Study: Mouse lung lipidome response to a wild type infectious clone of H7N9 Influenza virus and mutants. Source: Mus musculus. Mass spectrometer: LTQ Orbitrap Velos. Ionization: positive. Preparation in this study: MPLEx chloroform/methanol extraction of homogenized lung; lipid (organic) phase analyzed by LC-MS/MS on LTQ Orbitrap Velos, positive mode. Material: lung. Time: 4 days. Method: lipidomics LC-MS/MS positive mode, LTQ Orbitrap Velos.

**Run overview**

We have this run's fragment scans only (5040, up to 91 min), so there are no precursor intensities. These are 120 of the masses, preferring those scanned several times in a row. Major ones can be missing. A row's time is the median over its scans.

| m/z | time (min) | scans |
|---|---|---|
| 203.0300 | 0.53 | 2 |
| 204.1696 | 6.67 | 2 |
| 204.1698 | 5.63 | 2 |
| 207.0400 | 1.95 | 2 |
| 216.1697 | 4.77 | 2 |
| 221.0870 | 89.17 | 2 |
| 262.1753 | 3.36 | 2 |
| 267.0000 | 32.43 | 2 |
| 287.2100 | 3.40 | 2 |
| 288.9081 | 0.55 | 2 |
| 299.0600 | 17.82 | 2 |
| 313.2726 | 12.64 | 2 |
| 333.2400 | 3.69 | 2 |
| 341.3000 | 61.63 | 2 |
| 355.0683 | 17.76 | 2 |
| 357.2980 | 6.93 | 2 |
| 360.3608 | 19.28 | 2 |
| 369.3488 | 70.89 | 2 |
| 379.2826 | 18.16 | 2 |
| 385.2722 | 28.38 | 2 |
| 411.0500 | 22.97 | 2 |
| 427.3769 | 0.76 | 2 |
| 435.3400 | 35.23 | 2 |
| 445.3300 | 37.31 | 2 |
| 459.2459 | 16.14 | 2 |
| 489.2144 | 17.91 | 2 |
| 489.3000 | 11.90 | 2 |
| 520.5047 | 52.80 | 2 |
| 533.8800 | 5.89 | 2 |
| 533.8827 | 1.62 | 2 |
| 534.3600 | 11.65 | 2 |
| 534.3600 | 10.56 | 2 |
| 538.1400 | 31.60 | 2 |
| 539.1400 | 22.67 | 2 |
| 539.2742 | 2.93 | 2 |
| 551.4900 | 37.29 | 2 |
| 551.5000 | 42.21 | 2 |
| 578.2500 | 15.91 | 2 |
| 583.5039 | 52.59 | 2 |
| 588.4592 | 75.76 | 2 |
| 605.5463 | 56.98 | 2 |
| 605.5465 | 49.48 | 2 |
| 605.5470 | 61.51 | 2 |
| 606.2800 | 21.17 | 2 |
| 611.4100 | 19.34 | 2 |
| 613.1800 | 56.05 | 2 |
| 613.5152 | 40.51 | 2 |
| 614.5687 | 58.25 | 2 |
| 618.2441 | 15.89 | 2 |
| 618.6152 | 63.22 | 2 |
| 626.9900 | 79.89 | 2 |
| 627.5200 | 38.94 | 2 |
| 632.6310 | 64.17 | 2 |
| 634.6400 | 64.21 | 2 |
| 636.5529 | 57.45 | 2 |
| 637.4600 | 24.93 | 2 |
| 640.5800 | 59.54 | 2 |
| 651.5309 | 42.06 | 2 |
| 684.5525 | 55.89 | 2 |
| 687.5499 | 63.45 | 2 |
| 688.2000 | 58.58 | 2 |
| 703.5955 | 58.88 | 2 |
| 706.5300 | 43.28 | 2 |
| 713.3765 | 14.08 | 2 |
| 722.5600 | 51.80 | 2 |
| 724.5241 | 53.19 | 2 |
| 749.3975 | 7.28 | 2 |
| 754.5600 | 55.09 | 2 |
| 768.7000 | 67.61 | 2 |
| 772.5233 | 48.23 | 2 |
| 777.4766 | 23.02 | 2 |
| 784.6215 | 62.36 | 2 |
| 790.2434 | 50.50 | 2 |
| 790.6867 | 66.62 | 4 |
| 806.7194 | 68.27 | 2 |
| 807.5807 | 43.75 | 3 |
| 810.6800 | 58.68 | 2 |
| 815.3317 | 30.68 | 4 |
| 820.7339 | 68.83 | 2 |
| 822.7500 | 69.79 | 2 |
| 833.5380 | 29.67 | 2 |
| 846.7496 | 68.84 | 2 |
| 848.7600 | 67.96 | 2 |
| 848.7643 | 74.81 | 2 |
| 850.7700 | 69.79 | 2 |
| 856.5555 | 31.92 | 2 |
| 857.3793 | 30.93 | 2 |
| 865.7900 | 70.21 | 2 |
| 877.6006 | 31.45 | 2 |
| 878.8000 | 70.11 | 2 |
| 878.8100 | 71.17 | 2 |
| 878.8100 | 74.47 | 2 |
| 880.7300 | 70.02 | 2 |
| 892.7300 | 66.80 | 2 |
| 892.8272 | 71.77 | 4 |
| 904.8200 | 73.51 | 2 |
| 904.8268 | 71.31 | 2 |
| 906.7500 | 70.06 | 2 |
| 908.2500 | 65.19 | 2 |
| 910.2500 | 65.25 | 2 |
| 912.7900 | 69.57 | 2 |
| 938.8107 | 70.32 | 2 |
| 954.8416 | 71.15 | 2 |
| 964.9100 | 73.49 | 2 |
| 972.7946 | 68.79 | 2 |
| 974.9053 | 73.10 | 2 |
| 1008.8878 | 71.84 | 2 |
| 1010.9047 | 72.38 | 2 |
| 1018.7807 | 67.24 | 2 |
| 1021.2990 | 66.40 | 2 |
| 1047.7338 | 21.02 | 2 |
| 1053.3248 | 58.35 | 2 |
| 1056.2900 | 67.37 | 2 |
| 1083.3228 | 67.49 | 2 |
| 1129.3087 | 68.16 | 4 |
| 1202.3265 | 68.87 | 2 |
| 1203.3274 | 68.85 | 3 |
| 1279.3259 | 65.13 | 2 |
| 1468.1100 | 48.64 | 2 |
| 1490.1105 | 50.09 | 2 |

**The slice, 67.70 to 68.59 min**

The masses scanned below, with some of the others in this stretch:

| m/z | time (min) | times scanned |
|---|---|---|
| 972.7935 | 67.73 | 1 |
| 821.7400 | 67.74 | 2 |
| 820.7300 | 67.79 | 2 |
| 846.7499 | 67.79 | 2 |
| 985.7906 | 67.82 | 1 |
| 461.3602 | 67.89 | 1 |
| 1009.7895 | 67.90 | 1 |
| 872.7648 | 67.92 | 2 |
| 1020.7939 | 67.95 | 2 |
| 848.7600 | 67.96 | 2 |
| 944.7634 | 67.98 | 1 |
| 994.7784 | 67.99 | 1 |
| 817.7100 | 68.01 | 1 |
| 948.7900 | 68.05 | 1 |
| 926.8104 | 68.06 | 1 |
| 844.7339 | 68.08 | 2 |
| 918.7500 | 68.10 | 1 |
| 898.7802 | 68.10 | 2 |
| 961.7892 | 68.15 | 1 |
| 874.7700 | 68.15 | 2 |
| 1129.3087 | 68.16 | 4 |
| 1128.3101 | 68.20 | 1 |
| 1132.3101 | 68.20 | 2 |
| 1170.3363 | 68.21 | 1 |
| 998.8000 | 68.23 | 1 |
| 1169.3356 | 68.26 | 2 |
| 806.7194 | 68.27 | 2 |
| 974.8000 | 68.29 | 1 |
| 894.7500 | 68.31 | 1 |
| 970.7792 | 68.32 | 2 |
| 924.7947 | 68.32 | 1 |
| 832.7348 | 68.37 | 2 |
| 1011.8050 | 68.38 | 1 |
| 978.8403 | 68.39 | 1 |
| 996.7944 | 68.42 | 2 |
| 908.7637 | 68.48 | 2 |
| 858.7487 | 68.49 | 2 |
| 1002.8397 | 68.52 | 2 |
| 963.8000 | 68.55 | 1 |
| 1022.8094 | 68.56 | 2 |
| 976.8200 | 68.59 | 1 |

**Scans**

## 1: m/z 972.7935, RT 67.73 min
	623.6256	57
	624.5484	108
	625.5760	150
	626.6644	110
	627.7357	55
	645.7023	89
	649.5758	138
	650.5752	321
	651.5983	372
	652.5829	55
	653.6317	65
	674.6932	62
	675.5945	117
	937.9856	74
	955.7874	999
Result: Best ion formula, uncertain: C63H106NO6+. A better scan would help confirm this.

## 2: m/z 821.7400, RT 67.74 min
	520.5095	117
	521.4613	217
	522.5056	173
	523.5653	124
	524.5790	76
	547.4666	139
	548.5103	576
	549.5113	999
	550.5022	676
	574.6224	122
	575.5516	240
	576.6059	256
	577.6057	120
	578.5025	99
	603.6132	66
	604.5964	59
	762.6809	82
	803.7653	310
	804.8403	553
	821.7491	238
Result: Best ion formula, uncertain: C51H98NO6+. The selected precursor is its M+1 isotope peak.

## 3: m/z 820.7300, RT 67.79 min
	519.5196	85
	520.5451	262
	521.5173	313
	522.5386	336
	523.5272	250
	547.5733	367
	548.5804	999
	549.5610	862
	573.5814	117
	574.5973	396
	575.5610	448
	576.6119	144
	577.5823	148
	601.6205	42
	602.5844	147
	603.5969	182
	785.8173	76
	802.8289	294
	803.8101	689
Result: Best ion formula, uncertain: C51H98NO6+. A better scan would help confirm this.

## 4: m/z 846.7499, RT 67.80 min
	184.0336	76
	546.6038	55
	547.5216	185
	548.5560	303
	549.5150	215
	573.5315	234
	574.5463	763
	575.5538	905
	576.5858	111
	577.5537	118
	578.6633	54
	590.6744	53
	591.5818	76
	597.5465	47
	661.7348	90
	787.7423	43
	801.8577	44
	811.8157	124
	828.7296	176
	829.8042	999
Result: Best ion formula, uncertain: C53H100NO6+.

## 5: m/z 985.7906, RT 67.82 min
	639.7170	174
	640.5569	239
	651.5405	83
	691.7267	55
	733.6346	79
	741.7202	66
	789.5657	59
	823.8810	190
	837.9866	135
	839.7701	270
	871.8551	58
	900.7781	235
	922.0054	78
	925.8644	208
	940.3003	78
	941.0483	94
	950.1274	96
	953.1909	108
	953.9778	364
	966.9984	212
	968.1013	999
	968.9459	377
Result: Ion formula C63H105N2O6+; adduct and structure open. This ion alone may not settle the call.

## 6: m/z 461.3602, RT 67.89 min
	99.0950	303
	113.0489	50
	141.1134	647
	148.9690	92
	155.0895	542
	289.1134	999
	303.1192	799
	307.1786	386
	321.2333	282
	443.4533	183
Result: Ion formula C29H49O4+; adduct and structure open. A better scan would help confirm this. Much of the strong signal is not assigned to this ion.

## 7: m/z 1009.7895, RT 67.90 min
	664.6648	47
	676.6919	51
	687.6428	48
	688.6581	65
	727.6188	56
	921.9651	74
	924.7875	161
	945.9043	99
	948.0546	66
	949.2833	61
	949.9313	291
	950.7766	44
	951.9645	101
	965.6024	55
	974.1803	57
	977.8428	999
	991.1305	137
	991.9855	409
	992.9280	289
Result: Best ion formula, uncertain: C65H105N2O6+. This ion alone may not settle the call. Much of the strong signal is not assigned to this ion.

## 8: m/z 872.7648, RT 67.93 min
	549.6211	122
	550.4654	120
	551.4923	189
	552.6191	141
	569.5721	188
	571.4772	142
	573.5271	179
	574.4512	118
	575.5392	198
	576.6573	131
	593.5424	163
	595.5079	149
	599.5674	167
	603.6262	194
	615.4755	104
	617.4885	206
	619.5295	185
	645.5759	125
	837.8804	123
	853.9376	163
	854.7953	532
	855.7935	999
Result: Best ion formula, uncertain: C55H102NO6+.

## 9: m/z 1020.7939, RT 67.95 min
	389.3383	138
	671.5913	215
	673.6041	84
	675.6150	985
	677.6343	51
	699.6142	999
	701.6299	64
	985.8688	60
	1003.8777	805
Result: Ion formula C67H106NO6+; adduct and structure open. A better scan would help confirm this. Estimated probability 0.94.
Annotated peaks:
m/z 389.3383 C26H45O2+
m/z 675.6150 C43H81NO4+•
m/z 699.6142 C45H81NO4+•

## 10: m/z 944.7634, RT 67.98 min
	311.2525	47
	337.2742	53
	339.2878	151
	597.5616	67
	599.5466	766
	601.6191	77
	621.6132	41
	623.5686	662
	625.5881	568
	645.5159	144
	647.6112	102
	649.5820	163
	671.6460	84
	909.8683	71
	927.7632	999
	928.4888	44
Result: Best ion formula, uncertain: C61H102NO6+. Estimated probability 0.79. Likely class: Glycerolipids.
Annotated peaks:
m/z 339.2878 C21H39O3+
m/z 621.6132 C41H81O3+
m/z 625.5881 C43H77O2+
m/z 647.6112 C46H79O+
m/z 671.6460 C49H83+
m/z 927.7632 C61H101NO5+•

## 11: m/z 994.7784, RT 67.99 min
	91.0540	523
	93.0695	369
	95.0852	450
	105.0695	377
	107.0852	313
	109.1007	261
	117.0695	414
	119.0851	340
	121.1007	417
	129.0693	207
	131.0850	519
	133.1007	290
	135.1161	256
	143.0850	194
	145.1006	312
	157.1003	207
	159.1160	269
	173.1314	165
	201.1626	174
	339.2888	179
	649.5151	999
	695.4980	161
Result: Lipid: TG 62:13 (C65H100O6, [M+NH4]+). Only the total of carbons and double bonds is known.
Annotated peaks:
m/z 91.0540 C7H7+
m/z 93.0695 C7H9+
m/z 95.0852 C7H11+
m/z 105.0695 C8H9+
m/z 107.0852 C8H11+
m/z 109.1007 C8H13+
m/z 117.0695 C9H9+
m/z 119.0851 C9H11+
m/z 121.1007 C9H13+
m/z 129.0693 C10H9+
m/z 131.0850 C10H11+
m/z 133.1007 C10H13+
m/z 135.1161 C10H15+
m/z 143.0850 C11H11+
m/z 145.1006 C11H13+
m/z 157.1003 C12H13+
m/z 159.1160 C12H15+
m/z 173.1314 C13H17+
m/z 201.1626 C15H21+
m/z 339.2888 C21H39O3+
m/z 649.5151 C43H69O4+
m/z 695.4980 C47H67O4+

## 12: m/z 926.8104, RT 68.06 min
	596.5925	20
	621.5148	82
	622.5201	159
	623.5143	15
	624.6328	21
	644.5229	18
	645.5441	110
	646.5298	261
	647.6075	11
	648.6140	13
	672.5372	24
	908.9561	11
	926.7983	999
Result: Best ion formula, uncertain: C59H108NO6+. A better scan would help confirm this.

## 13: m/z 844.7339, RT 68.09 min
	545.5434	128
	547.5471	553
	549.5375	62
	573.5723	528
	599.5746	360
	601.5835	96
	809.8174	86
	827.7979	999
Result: Ion formula C53H98NO6+; adduct and structure open. A better scan would help confirm this.

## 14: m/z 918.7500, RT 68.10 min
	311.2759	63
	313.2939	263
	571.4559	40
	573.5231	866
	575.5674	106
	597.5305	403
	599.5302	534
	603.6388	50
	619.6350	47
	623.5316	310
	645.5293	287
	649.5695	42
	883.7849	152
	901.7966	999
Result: Best ion formula, uncertain: C59H100NO6+.

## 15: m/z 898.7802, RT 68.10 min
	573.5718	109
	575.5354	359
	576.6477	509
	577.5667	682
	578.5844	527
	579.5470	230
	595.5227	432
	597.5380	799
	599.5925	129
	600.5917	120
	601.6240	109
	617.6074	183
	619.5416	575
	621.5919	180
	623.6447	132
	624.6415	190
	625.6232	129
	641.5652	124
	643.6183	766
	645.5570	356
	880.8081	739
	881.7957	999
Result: Best ion formula, uncertain: C57H104NO6+.

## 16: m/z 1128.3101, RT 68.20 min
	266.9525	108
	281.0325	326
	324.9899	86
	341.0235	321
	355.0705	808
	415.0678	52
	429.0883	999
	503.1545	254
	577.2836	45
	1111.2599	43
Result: Likely siloxane background ion. A better scan would help confirm this. Estimated probability 0.93.

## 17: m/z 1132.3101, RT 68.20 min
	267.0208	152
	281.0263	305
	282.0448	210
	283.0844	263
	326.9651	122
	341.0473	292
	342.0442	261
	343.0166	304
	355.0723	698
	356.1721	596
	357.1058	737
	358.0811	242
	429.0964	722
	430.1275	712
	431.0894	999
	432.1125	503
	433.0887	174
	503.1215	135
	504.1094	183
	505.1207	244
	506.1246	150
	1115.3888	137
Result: Likely siloxane background ion. A better scan would help confirm this. Estimated probability 0.93.

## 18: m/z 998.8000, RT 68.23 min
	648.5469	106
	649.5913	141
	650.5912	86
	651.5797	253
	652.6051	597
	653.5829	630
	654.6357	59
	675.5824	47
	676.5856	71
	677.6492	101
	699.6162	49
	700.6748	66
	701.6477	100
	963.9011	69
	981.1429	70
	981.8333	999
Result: Best ion formula, uncertain: C65H106NO6+. The selected precursor is its M+2 isotope peak.

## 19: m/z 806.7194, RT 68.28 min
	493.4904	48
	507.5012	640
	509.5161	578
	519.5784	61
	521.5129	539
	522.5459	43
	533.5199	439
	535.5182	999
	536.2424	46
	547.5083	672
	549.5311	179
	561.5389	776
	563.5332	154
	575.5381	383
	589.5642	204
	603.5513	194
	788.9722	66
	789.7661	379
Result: Best ion formula, uncertain: C50H96NO6+.

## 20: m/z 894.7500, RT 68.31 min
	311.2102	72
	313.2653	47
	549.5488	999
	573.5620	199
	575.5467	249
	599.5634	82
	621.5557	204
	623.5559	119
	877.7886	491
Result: Best ion formula, uncertain: C57H100NO6+.

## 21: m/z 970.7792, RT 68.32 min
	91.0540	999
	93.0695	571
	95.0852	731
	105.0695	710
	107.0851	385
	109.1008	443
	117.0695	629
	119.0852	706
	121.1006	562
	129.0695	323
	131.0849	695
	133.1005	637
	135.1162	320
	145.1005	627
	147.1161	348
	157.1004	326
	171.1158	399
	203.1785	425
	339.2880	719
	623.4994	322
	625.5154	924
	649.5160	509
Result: triacylglycerol; TG 60:11; C63H100O6; [M+NH4]+.
Annotated peaks:
m/z 91.0540 C7H7+
m/z 93.0695 C7H9+
m/z 95.0852 C7H11+
m/z 105.0695 C8H9+
m/z 107.0851 C8H11+
m/z 109.1008 C8H13+
m/z 117.0695 C9H9+
m/z 119.0852 C9H11+
m/z 121.1006 C9H13+
m/z 129.0695 C10H9+
m/z 131.0849 C10H11+
m/z 133.1005 C10H13+
m/z 135.1162 C10H15+
m/z 145.1005 C11H13+
m/z 147.1161 C11H15+
m/z 157.1004 C12H13+
m/z 171.1158 C13H15+
m/z 203.1785 C15H23+
m/z 339.2880 C21H39O3+
m/z 623.4994 C41H67O4+
m/z 625.5154 C41H69O4+
m/z 649.5160 C43H69O4+

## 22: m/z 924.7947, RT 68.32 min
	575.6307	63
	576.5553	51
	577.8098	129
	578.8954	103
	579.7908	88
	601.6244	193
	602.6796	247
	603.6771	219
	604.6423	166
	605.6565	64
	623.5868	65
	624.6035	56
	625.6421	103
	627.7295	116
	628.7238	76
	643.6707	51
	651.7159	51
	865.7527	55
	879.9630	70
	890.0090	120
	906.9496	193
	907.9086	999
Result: Best ion formula, uncertain: C59H106NO6+.

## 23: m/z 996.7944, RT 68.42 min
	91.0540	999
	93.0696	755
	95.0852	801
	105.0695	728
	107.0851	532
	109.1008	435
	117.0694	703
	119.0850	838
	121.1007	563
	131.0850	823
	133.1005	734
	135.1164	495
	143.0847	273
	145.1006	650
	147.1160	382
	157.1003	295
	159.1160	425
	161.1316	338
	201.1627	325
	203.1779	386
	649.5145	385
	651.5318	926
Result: Lipid: TG 62:12 (C65H102O6, [M+NH4]+).
Annotated peaks:
m/z 91.0540 C7H7+
m/z 93.0696 C7H9+
m/z 95.0852 C7H11+
m/z 105.0695 C8H9+
m/z 107.0851 C8H11+
m/z 109.1008 C8H13+
m/z 117.0694 C9H9+
m/z 119.0850 C9H11+
m/z 121.1007 C9H13+
m/z 131.0850 C10H11+
m/z 133.1005 C10H13+
m/z 135.1164 C10H15+
m/z 143.0847 C11H11+
m/z 145.1006 C11H13+
m/z 147.1160 C11H15+
m/z 157.1003 C12H13+
m/z 159.1160 C12H15+
m/z 161.1316 C12H17+
m/z 201.1627 C15H21+
m/z 203.1779 C15H23+
m/z 649.5145 C43H69O4+
m/z 651.5318 C43H71O4+

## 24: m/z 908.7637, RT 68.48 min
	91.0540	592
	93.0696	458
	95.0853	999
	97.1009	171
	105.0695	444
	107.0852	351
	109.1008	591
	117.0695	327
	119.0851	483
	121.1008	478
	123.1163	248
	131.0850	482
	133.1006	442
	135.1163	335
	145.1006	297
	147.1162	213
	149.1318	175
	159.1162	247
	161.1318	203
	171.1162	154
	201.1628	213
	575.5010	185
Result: Ion C58H102NO6+, likely [M+NH4]+ of C58H98O6; structure open. Estimated probability 0.98. Likely class: Glycerolipids.
Annotated peaks:
m/z 91.0540 C7H7+
m/z 93.0696 C7H9+
m/z 95.0853 C7H11+
m/z 97.1009 C7H13+
m/z 105.0695 C8H9+
m/z 107.0852 C8H11+
m/z 109.1008 C8H13+
m/z 117.0695 C9H9+
m/z 119.0851 C9H11+
m/z 121.1008 C9H13+
m/z 123.1163 C9H15+
m/z 131.0850 C10H11+
m/z 133.1006 C10H13+
m/z 135.1163 C10H15+
m/z 145.1006 C11H13+
m/z 147.1162 C11H15+
m/z 149.1318 C11H17+
m/z 159.1162 C12H15+
m/z 161.1318 C12H17+
m/z 171.1162 C13H15+
m/z 201.1628 C15H21+
m/z 575.5010 C37H67O4+

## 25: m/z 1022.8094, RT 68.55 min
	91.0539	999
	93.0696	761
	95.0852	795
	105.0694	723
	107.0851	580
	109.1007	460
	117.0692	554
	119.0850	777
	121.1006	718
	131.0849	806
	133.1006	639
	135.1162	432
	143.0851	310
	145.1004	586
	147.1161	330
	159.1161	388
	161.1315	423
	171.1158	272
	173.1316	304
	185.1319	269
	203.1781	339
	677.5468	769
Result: Best ion formula, uncertain: C67H108NO6+.
Annotated peaks:
m/z 91.0539 C7H7+
m/z 93.0696 C7H9+
m/z 95.0852 C7H11+
m/z 105.0694 C8H9+
m/z 107.0851 C8H11+
m/z 109.1007 C8H13+
m/z 117.0692 C9H9+
m/z 119.0850 C9H11+
m/z 121.1006 C9H13+
m/z 131.0849 C10H11+
m/z 133.1006 C10H13+
m/z 135.1162 C10H15+
m/z 143.0851 C11H11+
m/z 145.1004 C11H13+
m/z 147.1161 C11H15+
m/z 159.1161 C12H15+
m/z 161.1315 C12H17+
m/z 171.1158 C13H15+
m/z 173.1316 C13H17+
m/z 185.1319 C14H17+
m/z 203.1781 C15H23+
m/z 677.5468 C45H73O4+

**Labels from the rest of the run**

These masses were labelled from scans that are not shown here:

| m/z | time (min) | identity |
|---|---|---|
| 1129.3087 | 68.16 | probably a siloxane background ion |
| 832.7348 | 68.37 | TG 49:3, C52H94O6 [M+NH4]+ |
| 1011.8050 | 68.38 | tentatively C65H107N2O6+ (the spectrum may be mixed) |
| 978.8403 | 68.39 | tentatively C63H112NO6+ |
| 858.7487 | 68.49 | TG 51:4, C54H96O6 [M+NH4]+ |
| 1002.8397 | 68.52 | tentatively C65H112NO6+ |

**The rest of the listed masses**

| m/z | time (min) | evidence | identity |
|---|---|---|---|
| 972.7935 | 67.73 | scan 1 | tentatively C63H106NO6+ |
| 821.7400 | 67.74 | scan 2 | perhaps an isotope peak of C51H98NO6+ |
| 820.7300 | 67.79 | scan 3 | tentatively C51H98NO6+ |
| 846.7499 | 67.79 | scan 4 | tentatively C53H100NO6+ |
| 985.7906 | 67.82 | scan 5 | probably C63H105N2O6+ |
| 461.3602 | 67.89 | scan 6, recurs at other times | probably C29H49O4+ (the spectrum may be mixed) (perhaps background, or a peak's tail) |
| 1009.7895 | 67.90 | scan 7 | tentatively C65H105N2O6+ (the spectrum may be mixed) |
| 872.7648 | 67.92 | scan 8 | tentatively C55H102NO6+ |
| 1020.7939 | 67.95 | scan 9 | probably C67H106NO6+ |
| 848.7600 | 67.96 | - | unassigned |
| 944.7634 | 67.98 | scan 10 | tentatively C61H102NO6+ |
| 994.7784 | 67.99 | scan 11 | TG 62:13, C65H100O6 [M+NH4]+ |
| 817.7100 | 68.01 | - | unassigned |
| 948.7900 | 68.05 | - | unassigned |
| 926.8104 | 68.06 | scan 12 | tentatively C59H108NO6+ |
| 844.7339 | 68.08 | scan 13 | probably C53H98NO6+ |
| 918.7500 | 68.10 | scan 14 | tentatively C59H100NO6+ |
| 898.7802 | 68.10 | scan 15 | tentatively C57H104NO6+ |
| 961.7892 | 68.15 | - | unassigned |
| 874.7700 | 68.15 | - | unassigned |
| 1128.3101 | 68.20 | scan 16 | probably a siloxane background ion |
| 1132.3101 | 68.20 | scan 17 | probably a siloxane background ion |
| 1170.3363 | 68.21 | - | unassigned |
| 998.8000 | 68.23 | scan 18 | perhaps an isotope peak of C65H106NO6+ |
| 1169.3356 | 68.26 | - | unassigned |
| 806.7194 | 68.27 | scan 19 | tentatively C50H96NO6+ |
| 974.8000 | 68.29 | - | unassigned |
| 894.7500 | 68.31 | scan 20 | tentatively C57H100NO6+ |
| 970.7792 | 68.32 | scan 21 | TG 60:11, C63H100O6 [M+NH4]+ |
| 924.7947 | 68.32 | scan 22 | tentatively C59H106NO6+ |
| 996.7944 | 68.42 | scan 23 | TG 62:12, C65H102O6 [M+NH4]+ |
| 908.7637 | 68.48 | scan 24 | probably C58H98O6 [M+NH4]+ |
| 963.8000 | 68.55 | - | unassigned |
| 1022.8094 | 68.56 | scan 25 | tentatively C67H108NO6+ |
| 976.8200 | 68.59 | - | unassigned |